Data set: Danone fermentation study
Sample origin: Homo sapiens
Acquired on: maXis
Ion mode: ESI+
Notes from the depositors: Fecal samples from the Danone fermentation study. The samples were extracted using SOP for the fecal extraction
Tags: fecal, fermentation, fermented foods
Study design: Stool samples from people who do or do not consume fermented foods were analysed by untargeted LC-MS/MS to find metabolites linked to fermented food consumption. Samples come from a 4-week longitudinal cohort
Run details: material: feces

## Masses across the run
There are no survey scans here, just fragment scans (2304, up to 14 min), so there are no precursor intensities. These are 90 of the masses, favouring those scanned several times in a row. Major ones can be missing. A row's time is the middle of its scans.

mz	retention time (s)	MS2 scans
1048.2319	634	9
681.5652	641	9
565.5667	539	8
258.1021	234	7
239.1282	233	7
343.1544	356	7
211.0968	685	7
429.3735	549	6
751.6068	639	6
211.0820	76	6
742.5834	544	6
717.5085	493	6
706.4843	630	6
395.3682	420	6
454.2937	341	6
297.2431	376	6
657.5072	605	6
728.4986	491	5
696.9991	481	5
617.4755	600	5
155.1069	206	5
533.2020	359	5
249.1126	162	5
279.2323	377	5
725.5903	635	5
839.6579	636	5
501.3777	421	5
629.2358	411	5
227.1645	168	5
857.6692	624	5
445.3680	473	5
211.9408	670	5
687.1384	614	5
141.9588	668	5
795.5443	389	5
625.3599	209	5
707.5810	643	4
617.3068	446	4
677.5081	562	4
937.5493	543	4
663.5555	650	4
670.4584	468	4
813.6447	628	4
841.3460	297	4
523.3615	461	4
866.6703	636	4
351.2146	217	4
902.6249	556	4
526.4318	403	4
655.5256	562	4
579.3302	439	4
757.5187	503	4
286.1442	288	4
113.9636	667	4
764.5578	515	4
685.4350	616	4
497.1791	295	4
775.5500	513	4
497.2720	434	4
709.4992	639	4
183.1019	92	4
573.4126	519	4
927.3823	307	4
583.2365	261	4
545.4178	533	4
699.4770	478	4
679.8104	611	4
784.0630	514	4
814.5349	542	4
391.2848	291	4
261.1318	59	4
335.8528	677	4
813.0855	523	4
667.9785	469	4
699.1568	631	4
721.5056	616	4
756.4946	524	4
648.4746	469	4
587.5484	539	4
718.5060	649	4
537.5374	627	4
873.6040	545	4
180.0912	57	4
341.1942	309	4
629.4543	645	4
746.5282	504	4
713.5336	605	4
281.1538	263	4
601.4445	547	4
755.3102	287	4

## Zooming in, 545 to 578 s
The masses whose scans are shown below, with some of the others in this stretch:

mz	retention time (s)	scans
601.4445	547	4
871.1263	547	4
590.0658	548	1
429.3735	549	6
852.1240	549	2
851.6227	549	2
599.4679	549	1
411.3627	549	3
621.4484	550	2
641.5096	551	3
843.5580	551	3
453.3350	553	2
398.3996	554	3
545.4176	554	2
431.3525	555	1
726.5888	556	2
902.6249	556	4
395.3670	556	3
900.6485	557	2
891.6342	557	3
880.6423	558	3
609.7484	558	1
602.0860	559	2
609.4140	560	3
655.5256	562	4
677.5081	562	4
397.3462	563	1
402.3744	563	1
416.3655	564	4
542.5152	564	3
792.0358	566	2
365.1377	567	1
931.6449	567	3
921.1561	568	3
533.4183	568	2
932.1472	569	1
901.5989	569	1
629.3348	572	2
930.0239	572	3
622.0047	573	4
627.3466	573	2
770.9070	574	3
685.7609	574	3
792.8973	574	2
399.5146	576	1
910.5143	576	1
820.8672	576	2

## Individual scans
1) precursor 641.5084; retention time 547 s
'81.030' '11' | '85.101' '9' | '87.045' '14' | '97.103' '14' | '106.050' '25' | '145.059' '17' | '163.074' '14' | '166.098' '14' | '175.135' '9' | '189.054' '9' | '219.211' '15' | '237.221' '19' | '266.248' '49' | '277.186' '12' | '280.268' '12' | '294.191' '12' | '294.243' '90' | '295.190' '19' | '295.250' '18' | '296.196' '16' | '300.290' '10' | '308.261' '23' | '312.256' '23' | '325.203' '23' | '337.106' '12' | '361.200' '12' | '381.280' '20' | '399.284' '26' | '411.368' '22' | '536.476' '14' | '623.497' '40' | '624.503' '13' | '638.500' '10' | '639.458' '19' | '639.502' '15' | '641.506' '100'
Small ions: 106.050 C3H8NO3+, 87.045 C4H7O2+, 85.101 C6H13+. No confident formula. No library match.

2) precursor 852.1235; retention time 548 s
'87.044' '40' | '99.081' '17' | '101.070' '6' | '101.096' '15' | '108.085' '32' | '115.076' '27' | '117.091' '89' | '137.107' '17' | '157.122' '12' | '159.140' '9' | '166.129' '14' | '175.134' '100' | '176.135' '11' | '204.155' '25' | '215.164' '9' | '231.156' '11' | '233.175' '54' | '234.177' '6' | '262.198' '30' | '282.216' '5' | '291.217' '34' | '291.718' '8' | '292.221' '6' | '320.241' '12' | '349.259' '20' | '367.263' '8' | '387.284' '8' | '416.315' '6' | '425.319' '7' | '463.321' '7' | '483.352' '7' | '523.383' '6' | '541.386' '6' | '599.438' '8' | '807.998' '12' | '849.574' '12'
Small ions: 137.107 C8H13N2+, 117.091 C6H13O2+, 115.076 C6H11O2+, 87.044 C4H7O2+. No confident formula. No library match.

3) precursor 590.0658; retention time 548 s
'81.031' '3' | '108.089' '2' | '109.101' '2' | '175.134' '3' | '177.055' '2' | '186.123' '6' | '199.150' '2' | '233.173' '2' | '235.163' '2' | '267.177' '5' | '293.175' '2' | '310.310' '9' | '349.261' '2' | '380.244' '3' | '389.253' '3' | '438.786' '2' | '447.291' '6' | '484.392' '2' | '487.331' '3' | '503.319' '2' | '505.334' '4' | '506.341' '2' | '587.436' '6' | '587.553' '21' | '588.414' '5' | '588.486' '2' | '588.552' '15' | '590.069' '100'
Likely inorganic or metal-containing ion. This scan alone may not settle the call.

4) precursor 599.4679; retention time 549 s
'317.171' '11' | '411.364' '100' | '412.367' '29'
Tentative composition C38H63O5+. This scan alone may not settle the call.
Assigned peaks:
- 411.364 C29H47O+

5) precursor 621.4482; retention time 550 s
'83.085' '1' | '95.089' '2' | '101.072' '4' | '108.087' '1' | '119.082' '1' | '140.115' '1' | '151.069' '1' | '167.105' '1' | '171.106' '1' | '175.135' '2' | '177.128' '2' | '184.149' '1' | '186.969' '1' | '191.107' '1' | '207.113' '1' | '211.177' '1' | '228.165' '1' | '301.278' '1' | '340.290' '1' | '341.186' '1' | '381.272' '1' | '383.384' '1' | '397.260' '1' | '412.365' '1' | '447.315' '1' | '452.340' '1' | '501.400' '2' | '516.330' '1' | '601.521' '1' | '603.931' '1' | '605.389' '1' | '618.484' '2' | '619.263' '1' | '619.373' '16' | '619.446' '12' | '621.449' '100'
Tentative composition C38H62NaO5+. Another ion of the same compound would help confirm this.

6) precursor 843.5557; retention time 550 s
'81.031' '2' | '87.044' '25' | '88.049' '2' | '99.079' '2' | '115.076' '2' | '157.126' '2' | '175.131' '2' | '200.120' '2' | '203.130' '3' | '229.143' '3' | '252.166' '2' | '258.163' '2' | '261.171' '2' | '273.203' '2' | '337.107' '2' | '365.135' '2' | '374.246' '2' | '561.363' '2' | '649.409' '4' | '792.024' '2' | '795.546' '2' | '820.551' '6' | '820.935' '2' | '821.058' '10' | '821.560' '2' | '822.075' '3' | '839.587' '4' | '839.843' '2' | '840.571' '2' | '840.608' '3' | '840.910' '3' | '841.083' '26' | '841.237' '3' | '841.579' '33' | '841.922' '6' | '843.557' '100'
Small ions: 115.076 C6H11O2+, 87.044 C4H7O2+. No confident formula. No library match.

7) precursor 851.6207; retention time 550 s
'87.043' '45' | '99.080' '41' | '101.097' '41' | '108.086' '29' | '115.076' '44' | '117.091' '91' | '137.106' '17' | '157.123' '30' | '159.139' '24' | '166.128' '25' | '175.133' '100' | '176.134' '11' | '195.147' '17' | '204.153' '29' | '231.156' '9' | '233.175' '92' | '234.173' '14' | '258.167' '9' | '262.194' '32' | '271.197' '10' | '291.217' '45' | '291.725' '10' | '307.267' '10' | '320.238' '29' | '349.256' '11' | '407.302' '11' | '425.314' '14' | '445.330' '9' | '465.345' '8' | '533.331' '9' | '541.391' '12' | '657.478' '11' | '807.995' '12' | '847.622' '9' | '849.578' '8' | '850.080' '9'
Small ions: 159.139 C9H19O2+, 157.123 C9H17O2+, 101.097 C6H13O+, 87.043 C4H7O2+. No confident formula. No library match.

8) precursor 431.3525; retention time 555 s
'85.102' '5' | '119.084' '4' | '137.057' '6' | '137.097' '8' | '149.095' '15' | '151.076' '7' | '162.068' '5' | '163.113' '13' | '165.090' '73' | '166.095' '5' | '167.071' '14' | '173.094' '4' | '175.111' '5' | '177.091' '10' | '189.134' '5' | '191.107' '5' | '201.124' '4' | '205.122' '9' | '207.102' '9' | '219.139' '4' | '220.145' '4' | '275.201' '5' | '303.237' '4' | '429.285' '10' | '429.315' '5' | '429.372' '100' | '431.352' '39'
Tentative composition C28H47O3+. This scan alone may not settle the call.

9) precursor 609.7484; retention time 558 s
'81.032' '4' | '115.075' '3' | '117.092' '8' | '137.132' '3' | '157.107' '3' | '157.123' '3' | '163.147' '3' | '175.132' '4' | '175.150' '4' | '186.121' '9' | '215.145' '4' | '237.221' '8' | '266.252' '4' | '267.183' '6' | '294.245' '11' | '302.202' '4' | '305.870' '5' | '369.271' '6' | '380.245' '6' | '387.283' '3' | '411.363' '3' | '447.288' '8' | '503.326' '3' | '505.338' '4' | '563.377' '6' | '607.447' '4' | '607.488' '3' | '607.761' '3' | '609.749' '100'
Small ions: 137.132 C10H17+, 117.092 C6H13O2+. No confident formula. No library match.

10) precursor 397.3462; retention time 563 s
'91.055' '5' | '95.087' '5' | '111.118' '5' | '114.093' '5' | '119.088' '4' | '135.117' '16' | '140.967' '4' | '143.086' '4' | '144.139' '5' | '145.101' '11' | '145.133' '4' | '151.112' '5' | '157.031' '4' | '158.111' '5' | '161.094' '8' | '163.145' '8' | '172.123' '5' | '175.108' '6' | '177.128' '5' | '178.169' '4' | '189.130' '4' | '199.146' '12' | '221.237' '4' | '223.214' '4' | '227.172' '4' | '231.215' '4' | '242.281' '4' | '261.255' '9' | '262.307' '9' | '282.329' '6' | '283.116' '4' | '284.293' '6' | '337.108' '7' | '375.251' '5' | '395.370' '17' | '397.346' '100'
Tentative composition C28H45O+.

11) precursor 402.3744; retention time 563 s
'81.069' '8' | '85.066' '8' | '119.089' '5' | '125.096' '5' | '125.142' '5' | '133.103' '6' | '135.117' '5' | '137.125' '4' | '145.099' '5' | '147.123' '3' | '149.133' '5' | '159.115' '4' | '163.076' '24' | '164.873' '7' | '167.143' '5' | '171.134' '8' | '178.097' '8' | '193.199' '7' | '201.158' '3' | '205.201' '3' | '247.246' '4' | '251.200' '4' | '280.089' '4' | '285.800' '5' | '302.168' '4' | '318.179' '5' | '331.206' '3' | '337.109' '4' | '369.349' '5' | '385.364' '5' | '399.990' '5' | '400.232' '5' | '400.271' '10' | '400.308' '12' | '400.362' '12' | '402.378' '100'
Small ions: 149.133 C11H17+, 135.117 C10H15+. No confident formula. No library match.

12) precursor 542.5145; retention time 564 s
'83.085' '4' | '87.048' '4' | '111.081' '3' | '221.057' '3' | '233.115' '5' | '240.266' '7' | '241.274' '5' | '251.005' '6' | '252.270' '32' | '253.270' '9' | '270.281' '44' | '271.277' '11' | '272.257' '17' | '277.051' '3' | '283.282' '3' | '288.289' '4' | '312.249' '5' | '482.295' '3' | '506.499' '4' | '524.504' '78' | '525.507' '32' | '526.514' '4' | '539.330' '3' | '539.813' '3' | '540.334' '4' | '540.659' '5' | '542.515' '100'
Tentatively the lipid Cer 33:0;O3 (C33H67NO4, [M+H]+). This scan alone may not settle the call.
Assigned peaks:
- 542.515 precursor
- 524.504 C33H66NO3+ loss of H2O
- 288.289 C17H38NO2+
- 270.281 C17H36NO+
- 252.270 C17H34N+
- 111.081 C7H11O+
- 83.085 C6H11+

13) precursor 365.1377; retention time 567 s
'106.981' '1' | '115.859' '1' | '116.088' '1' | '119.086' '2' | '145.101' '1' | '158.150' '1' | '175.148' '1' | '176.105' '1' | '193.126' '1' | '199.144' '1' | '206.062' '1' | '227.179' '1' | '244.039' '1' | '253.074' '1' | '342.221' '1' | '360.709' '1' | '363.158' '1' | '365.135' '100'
Tentative composition C20H22NaO5+. This scan alone may not settle the call.

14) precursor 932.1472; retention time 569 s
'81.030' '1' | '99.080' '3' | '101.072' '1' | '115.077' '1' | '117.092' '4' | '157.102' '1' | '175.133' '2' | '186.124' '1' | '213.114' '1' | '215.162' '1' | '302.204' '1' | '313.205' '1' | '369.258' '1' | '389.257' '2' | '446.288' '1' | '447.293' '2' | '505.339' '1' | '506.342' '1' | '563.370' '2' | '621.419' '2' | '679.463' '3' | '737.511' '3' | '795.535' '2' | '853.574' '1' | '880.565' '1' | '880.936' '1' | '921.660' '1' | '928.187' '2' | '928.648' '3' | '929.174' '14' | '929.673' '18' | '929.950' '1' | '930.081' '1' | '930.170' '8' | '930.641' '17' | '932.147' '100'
Small ions: 157.102 C12H13+, 117.092 C6H13O2+, 101.072 C4H9N2O+. No confident formula. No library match.

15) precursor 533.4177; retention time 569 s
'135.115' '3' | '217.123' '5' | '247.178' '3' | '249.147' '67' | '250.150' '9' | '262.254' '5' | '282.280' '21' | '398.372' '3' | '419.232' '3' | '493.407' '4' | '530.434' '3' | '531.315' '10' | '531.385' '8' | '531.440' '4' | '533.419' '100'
Tentative composition C31H58NaO5+. This scan alone may not settle the call.
Assigned peaks:
- 533.419 precursor
- 249.147 C13H22NaO3+
- 217.123 C14H17O2+

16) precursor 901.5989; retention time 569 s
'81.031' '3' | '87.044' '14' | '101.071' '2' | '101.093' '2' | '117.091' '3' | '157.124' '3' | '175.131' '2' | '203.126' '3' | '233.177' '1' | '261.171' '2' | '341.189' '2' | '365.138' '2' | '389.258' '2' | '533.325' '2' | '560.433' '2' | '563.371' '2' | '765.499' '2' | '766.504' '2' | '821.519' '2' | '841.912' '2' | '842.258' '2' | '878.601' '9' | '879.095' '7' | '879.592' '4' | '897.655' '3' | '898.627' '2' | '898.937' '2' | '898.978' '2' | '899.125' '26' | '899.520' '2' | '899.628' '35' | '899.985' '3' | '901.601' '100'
Small ions: 101.071 C4H9N2O+, 87.044 C4H7O2+. No confident formula. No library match.

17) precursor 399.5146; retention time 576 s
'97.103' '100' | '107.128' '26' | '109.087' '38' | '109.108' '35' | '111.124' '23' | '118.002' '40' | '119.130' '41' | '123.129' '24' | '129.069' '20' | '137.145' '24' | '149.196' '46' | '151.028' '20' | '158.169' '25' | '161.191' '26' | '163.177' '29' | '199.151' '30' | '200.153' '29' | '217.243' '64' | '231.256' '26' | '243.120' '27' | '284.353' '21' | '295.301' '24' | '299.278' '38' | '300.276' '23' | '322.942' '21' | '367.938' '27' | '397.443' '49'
Small ions: 129.069 C10H9+, 119.130 C4H15N4+. No confident formula. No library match.

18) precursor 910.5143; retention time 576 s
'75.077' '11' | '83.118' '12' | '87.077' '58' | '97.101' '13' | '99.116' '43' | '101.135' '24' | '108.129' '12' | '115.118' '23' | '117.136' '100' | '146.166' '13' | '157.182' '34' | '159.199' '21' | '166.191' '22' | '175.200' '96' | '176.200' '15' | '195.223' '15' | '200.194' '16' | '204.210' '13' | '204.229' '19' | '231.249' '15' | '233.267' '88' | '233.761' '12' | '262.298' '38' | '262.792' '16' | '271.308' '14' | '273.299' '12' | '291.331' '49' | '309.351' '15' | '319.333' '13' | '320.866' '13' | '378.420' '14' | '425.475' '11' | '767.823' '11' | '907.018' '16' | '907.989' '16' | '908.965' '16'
Small ions: 146.166 C7H20N3+, 99.116 C7H15+, 97.101 C7H13+. No confident formula. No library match.

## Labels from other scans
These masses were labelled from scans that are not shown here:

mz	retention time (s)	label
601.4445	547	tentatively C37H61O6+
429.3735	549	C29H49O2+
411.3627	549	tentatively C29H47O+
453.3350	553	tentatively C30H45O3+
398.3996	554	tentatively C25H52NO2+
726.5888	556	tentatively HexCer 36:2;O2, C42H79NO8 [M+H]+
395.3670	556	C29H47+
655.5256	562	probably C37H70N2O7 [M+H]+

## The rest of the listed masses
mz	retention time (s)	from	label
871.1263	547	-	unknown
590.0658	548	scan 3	probably an inorganic or metal-containing ion
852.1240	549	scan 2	unknown
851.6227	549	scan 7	unknown
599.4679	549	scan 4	tentatively C38H63O5+
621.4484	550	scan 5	tentatively C38H62NaO5+
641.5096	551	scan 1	unknown
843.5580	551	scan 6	unknown
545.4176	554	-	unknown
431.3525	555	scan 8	tentatively C28H47O3+
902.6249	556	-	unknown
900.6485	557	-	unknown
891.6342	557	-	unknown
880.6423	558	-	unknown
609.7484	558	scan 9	unknown
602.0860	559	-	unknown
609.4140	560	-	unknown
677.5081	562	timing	probably [M+Na]+ of the molecule that gives 655.5256 (C37H70N2O7)
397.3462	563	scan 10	tentatively C28H45O+
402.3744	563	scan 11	unknown
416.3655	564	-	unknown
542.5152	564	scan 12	tentatively Cer 33:0;O3, C33H67NO4 [M+H]+
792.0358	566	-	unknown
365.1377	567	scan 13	tentatively C20H22NaO5+
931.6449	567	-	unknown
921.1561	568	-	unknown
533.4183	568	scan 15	tentatively C31H58NaO5+
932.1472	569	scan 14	unknown
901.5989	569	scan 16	unknown
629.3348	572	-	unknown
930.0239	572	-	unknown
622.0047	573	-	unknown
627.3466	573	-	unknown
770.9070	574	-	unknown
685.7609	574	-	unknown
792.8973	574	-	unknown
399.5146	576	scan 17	unknown
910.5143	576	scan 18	unknown
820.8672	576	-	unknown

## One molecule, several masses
- At 562 s, 2 masses probably come from one molecule, C37H70N2O7: 655.5256 [M+H]+ and 677.5081 [M+Na]+.